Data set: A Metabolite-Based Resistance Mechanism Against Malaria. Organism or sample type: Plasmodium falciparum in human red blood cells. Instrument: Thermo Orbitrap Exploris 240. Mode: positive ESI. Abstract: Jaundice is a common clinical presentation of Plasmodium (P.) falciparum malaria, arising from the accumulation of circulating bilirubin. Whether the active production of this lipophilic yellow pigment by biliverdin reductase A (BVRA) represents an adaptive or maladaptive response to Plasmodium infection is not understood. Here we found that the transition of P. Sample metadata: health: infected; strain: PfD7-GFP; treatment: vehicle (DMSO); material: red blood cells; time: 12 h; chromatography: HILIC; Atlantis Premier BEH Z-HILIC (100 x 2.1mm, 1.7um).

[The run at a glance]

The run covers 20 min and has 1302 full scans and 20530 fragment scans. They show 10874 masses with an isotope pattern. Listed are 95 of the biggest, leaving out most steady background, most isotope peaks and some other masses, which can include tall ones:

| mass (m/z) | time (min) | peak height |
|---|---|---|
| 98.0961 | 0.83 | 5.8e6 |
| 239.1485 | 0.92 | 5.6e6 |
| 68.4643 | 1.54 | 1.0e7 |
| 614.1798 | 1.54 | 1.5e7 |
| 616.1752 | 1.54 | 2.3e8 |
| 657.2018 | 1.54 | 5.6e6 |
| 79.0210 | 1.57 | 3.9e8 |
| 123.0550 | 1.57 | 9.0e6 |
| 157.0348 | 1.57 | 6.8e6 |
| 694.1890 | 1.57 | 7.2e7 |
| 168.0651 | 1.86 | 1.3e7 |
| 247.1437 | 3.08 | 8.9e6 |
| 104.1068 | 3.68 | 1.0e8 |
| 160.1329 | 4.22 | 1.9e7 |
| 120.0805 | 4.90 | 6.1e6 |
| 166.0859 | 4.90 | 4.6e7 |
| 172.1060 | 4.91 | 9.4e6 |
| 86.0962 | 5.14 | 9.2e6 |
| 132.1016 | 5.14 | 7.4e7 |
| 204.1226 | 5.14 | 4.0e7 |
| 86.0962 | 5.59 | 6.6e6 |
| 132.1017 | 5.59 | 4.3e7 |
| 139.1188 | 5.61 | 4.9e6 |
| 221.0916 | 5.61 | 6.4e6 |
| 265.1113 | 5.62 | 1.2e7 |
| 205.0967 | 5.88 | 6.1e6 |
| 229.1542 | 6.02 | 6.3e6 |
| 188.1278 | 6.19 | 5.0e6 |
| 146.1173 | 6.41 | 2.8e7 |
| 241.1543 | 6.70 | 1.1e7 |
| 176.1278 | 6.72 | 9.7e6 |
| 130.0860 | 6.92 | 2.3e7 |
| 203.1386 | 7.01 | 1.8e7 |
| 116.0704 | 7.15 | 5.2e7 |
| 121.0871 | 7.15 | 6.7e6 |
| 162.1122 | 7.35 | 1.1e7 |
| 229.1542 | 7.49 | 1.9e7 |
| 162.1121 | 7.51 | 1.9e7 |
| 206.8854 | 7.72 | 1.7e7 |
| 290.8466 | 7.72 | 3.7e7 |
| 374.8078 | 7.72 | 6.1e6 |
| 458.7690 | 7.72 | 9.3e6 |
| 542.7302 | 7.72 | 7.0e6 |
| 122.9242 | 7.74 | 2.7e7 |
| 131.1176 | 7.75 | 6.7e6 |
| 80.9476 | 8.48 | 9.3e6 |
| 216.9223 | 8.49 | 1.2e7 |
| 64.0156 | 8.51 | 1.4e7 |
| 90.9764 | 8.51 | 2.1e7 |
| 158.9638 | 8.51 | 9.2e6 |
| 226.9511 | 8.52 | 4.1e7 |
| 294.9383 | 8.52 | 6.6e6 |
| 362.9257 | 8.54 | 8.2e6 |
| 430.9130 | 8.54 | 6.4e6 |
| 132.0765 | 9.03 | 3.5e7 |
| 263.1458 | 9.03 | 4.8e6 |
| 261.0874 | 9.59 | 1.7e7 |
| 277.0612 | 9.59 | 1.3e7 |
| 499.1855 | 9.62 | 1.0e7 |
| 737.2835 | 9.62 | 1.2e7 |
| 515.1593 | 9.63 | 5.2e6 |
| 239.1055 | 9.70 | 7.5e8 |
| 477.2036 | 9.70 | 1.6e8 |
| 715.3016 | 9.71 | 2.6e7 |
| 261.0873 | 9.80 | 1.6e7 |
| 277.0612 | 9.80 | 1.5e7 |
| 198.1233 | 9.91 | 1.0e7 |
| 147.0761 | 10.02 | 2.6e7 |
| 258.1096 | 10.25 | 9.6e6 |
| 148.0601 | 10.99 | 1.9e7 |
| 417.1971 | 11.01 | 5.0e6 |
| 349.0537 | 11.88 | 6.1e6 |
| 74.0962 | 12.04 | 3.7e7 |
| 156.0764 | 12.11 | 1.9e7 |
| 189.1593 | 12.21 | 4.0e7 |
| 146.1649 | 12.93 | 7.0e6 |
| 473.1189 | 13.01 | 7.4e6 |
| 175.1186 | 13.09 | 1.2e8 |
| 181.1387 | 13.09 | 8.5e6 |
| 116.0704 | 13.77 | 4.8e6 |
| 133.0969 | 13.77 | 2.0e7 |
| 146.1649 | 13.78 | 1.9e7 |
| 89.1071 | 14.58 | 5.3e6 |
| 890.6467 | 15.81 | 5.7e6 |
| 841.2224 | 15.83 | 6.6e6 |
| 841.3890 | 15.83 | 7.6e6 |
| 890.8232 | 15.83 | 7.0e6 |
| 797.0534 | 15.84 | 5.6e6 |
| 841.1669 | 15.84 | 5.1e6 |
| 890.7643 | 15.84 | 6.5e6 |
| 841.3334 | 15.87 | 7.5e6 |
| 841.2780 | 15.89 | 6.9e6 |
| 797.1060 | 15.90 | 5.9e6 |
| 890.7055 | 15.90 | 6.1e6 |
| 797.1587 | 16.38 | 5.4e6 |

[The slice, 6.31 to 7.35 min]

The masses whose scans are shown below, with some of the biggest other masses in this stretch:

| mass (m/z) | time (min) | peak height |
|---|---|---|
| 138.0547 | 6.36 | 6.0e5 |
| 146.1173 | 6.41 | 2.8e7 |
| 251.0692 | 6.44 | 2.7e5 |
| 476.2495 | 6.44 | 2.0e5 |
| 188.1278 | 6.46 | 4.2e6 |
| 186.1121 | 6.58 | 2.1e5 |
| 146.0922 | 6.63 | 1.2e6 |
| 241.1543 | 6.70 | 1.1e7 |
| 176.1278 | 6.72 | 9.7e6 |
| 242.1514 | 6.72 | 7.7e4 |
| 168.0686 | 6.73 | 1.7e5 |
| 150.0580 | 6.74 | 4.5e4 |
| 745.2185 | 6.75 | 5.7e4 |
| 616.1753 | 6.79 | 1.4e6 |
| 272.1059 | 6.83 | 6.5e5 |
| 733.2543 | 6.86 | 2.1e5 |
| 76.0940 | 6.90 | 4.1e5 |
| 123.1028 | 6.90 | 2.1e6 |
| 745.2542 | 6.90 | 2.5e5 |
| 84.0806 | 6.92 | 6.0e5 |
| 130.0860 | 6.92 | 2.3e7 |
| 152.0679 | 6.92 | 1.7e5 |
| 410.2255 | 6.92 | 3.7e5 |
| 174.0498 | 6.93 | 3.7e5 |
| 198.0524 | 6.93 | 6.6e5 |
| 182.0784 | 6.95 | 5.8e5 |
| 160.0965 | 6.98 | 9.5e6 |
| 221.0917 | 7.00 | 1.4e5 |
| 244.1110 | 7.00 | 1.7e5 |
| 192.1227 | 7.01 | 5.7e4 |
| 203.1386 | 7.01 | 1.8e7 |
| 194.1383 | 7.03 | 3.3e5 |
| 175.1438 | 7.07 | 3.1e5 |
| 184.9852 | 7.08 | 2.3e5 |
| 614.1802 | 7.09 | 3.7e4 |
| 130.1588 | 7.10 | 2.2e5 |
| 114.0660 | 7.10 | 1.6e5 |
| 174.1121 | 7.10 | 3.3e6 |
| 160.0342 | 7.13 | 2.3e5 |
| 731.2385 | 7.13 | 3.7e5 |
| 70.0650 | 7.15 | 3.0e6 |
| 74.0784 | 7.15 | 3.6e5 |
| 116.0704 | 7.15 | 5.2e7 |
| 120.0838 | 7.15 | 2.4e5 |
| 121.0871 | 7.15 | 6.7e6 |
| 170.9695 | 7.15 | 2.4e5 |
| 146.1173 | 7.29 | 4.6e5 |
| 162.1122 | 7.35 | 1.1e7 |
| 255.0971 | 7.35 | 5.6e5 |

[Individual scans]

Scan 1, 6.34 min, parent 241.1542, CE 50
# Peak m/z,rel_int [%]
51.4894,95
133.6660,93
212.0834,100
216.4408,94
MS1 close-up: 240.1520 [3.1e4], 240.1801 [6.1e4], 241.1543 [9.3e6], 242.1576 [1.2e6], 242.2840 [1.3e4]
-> Ion formula C12H21N2O3+; adduct and structure open. A better scan would help confirm this. Much of the strong signal is not assigned to this ion.

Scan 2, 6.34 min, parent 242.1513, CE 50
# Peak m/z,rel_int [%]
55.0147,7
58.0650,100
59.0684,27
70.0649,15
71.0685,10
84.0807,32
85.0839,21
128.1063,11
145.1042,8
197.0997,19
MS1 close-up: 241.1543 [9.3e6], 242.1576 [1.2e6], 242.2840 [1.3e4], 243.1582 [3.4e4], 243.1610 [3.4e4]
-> By mass alone: 84.0807 C5H10N+, 70.0649 C4H8N+, 58.0650 C3H8N+. Possible markers: 84.0807 (lysine or pipecolate immonium). The spectrum may be mixed.

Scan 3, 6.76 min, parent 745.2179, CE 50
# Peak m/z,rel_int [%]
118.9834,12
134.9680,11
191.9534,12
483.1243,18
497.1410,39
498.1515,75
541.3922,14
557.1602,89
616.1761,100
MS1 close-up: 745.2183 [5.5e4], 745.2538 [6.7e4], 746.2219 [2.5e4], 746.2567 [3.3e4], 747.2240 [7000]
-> Neutral losses: C5H7NO3 to 616.1761. Ranked ion formulas (unconfirmed): C33H37N4O16+ 0.14. The spectrum may be mixed.

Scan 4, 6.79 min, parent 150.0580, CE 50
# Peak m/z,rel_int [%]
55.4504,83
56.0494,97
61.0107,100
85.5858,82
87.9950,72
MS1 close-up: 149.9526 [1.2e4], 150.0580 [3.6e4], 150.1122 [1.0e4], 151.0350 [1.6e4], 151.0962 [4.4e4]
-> Tentatively Methionine, CSCCC(N)C(=O)O or a related isomer (C5H11NO2S, [M+H]+). Much of the strong signal is not assigned to this ion.

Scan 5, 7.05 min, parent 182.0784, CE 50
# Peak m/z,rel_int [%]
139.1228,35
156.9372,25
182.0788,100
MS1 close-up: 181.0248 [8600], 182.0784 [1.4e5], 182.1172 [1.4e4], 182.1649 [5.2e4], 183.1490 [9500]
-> Tentative composition C7H13NNaO3+. A better scan would help confirm this.

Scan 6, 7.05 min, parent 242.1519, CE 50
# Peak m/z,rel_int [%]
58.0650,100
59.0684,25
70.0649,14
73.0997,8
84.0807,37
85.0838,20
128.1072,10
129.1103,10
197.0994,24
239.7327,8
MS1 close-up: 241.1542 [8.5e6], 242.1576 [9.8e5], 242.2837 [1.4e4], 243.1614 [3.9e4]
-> By mass alone: 128.1072 C7H14NO+, 84.0807 C5H10N+, 70.0649 C4H8N+, 58.0650 C3H8N+. Possible markers: 84.0807 (lysine or pipecolate immonium). The spectrum may be mixed.

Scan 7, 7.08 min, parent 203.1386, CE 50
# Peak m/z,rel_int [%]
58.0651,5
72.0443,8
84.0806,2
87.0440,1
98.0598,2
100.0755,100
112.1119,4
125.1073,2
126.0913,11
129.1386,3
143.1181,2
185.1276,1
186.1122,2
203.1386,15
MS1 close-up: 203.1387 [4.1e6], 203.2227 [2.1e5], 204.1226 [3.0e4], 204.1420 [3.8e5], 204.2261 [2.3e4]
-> Tentatively N-Acetylisoputreanine, CC(=O)NCCCNCCCC(=O)O (C9H18N2O3, [M+H]+). (p = 0.68). Class: Carboxylic acids and derivatives.
Assigned peaks: 58.0651 = C3H8N+; 72.0443 = C3H6NO+; 100.0755 = C5H10NO+; 112.1119 = C7H14N+; 126.0913 = C7H12NO+; 203.1386 = C9H19N2O3+ precursor
Ranked candidates for C9H18N2O3 [M+H]+: N-Acetylisoputreanine, CC(=O)NCCCNCCCC(=O)O, p=68%; not listed, p=32%

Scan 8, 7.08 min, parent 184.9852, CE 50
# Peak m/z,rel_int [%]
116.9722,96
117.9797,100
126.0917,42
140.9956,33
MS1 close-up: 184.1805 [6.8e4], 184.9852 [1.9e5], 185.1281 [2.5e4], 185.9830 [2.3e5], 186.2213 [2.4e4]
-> Reads as inorganic or metal-containing ion. (p = 0.65)

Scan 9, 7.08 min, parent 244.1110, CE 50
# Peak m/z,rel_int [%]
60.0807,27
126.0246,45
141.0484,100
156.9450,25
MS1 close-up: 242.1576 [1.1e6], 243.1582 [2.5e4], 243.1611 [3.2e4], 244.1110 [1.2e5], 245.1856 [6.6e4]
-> [M+H]+ of C10H17N3O2S, probably S-methyl-ergothioneine, CSc1ncc(CC(C(=O)[O-])[N+](C)(C)C)[nH]1. (p = 0.79).
Assigned peaks: 60.0807 = C3H10N+ protonated trimethylamine; 126.0246 = C5H6N2S+•; 141.0484 = C6H9N2S+
Ranked candidates for C10H17N3O2S [M+H]+: S-methyl-ergothioneine, CSc1ncc(CC(C(=O)[O-])[N+](C)(C)C)[nH]1, p=79%; not listed, p=21%

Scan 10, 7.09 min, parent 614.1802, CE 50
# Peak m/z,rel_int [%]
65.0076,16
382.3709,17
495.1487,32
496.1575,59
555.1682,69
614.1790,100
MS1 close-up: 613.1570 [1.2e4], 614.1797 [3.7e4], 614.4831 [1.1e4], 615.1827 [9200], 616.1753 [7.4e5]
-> Unknown.

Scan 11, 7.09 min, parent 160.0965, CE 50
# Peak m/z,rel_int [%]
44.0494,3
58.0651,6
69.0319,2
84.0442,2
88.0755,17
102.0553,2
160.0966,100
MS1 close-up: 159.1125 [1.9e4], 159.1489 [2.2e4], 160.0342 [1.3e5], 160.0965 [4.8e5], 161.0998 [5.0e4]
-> Elutes with scan 5, and together they fit one molecule, C7H13NO3, as [M+Na]+ there and [M+H]+ here. [M+H]+ of C7H13NO3, probably Betonicine, C[N+]1(C)CC(O)CC1C(=O)[O-]. (p = 0.85).
Assigned peaks: 44.0494 = C2H6N+; 58.0651 = C3H8N+ dimethyliminium; 84.0442 = C4H6NO+; 88.0755 = C4H10NO+; 102.0553 = C4H8NO2+; 160.0966 = C7H14NO3+ precursor
Ranked candidates: Betonicine, C[N+]1(C)CC(O)CC1C(=O)[O-] as [M+H]+, p=85%; 4-methyl-1,4-oxazepane-6-carboxylic acid, CN1CCOCC(C(=O)O)C1 as [M+H]+, p=5%; 4-hydroxy-1,1-dimethyl-3-pyrrolidin-1-iumcarboxylic acid, C[N+]1(C)CC(O)C(C(=O)O)C1 as [M]+, p=4%; not listed, p=6%

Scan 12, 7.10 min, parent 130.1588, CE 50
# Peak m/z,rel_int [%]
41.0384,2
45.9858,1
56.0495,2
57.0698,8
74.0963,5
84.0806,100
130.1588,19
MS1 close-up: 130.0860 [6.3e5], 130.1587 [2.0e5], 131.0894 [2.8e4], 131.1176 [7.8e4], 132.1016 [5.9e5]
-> Tentative composition C8H20N+. Much of the strong signal is not assigned to this ion. The spectrum may be mixed.

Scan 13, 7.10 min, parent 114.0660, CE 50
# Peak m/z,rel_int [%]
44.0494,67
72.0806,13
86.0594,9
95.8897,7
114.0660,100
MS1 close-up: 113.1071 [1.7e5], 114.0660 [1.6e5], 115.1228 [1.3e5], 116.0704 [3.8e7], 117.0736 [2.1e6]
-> Ion C4H8N3O+, likely [M+H]+ of C4H7N3O; structure open. (p = 0.87).
Assigned peaks: 44.0494 = C2H6N+; 114.0660 = C4H8N3O+ precursor
Ranked candidates for C4H7N3O [M+H]+: Creatinine, CN1CC(=O)NC1=N, p=36%; not listed, p=64%

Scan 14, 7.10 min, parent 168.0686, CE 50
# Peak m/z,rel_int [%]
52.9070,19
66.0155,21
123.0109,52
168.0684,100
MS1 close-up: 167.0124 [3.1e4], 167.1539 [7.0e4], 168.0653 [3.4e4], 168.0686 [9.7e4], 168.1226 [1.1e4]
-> Ion formula C5H14NO3S+; adduct and structure open. A better scan would help confirm this. (p = 0.97).
Assigned peaks: 123.0109 = C3H7O3S+; 168.0684 = C5H14NO3S+ precursor

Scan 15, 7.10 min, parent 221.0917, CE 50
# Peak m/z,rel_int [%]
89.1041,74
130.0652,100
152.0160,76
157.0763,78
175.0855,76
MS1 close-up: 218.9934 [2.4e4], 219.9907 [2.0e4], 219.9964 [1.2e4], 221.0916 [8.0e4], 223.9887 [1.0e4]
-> Ion C11H13N2O3+, likely [M+H]+ of C11H12N2O3; structure open. (p = 0.82).
Assigned peaks: 130.0652 = C9H8N+; 157.0763 = C10H9N2+; 175.0855 = C10H11N2O+
Ranked candidates for C11H12N2O3 [M+H]+: 2-(N-hydroxyamino)-3-(1H-indol-3-yl)propanoic acid, O=C(O)C(Cc1c[nH]c2ccccc12)NO, p=28%; CCC(O)c1cc2nccc(C(=O)O)c2[nH]1, p=11%; not listed, p=61%

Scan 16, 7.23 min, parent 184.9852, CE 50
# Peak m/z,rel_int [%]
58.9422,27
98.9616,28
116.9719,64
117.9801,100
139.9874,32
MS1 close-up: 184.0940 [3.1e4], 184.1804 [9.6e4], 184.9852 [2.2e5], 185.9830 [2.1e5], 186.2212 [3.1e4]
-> Reads as inorganic or metal-containing ion. (p = 0.80)

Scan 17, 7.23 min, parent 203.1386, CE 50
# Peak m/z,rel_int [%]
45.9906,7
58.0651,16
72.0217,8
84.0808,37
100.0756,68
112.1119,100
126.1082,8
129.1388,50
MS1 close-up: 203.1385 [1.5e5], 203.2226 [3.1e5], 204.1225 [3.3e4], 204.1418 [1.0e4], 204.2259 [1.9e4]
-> Tentatively N-Acetylisoputreanine, CC(=O)NCCCNCCCC(=O)O (C9H18N2O3, [M+H]+). (p = 0.56) The spectrum may be mixed.
Assigned peaks: 58.0651 = C3H8N+; 84.0808 = C5H10N+; 100.0756 = C5H10NO+; 112.1119 = C7H14N+; 129.1388 = C7H17N2+
Ranked candidates for C9H18N2O3 [M+H]+: N-Acetylisoputreanine, CC(=O)NCCCNCCCC(=O)O, p=56%; not listed, p=44%

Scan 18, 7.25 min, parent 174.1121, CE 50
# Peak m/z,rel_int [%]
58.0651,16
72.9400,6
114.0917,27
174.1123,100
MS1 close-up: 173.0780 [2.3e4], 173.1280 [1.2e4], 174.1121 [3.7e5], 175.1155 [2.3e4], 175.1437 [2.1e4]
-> Ion C8H16NO3+, likely [M+H]+ of C8H15NO3; structure open. (p = 0.80).
Assigned peaks: 58.0651 = C3H8N+; 114.0917 = C6H12NO+; 174.1123 = C8H16NO3+ precursor
Ranked candidates for C8H15NO3 [M+H]+: 6-Acetamidohexanoic acid, CC(=O)NCCCCCC(=O)O, p=7%; 4-ethylmorpholine acetate, CCN1CCOC(OC(C)=O)C1, p=4%; not listed, p=89%

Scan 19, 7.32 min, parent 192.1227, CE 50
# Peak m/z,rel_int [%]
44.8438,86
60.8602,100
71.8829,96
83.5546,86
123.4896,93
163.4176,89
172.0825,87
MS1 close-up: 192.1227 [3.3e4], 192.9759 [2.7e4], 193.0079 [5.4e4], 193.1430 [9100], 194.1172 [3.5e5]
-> Tentative composition C8H18NO4+. A better scan would help confirm this. Much of the strong signal is not assigned to this ion.

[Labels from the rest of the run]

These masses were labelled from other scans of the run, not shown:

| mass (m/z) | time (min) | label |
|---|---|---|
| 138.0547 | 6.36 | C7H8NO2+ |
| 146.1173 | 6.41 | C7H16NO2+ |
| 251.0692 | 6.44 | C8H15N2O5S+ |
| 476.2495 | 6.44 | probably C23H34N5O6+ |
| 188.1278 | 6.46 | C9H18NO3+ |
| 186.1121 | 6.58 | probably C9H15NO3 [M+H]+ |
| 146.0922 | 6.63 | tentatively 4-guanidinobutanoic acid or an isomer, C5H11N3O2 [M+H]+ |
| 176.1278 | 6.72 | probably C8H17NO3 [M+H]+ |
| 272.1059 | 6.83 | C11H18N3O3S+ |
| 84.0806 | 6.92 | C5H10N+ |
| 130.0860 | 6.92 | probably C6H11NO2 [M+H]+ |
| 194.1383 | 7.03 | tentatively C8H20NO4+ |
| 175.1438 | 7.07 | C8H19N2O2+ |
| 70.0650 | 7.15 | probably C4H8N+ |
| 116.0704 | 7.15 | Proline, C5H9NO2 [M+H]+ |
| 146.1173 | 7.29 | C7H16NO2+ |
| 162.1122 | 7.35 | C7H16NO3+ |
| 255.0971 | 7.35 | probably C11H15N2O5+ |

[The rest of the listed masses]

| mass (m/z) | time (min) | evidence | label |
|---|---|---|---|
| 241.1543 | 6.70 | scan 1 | probably C12H21N2O3+ (the spectrum may be mixed) |
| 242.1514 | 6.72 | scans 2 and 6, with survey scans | probably an isotope peak of 241.1543 |
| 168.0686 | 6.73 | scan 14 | probably C5H14NO3S+ |
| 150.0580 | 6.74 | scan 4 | tentatively Methionine or an isomer, C5H11NO2S [M+H]+ (the spectrum may be mixed) |
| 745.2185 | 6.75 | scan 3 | no label |
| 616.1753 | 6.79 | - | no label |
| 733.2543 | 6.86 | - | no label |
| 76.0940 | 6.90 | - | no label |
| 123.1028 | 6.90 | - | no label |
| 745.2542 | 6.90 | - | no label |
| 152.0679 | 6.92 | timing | probably [M+Na]+ of the molecule that gives 130.0860 (C6H11NO2) |
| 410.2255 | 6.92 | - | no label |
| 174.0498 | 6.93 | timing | probably [M+2Na-H]+ of the molecule that gives 130.0860 (C6H11NO2) |
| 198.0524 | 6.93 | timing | probably [M+K]+ of the molecule that gives 160.0965 (likely Betonicine) |
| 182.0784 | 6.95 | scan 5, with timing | probably [M+Na]+ of the molecule that gives 160.0965 (likely Betonicine) |
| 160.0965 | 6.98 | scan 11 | likely Betonicine, C7H13NO3 [M+H]+ |
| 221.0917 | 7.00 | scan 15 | probably C11H12N2O3 [M+H]+ |
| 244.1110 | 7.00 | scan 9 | likely S-methyl-ergothioneine, C10H17N3O2S [M+H]+ |
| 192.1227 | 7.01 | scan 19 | tentatively C8H18NO4+ (the spectrum may be mixed) |
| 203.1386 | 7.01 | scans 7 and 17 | tentatively N-Acetylisoputreanine, C9H18N2O3 [M+H]+ |
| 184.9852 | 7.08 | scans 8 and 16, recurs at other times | probably an inorganic or metal-containing ion (perhaps background, or a peak's tail) |
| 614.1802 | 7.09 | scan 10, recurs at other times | no label (perhaps background, or a peak's tail) |
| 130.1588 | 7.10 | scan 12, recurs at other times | tentatively C8H20N+ (the spectrum may be mixed) (perhaps background, or a peak's tail) |
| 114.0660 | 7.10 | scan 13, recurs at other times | probably C4H7N3O [M+H]+ (perhaps background, or a peak's tail) |
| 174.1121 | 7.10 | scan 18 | probably C8H15NO3 [M+H]+ |
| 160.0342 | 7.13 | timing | probably [M+2Na-H]+ of the molecule that gives 116.0704 (Proline) |
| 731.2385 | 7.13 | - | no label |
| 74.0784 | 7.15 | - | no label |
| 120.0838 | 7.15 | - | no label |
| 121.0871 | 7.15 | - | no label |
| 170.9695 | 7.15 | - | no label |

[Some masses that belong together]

- At 6.92 min, 3 masses probably come from one molecule, C6H11NO2: 130.0860 [M+H]+, 152.0679 [M+Na]+ and 174.0498 [M+2Na-H]+.
- At 6.98 min, 3 masses probably come from one molecule, likely Betonicine (C7H13NO3): 160.0965 [M+H]+, 182.0784 [M+Na]+ and 198.0524 [M+K]+.
- At 7.15 min, 2 masses probably come from one molecule, Proline (C5H9NO2): 116.0704 [M+H]+ and 160.0342 [M+2Na-H]+.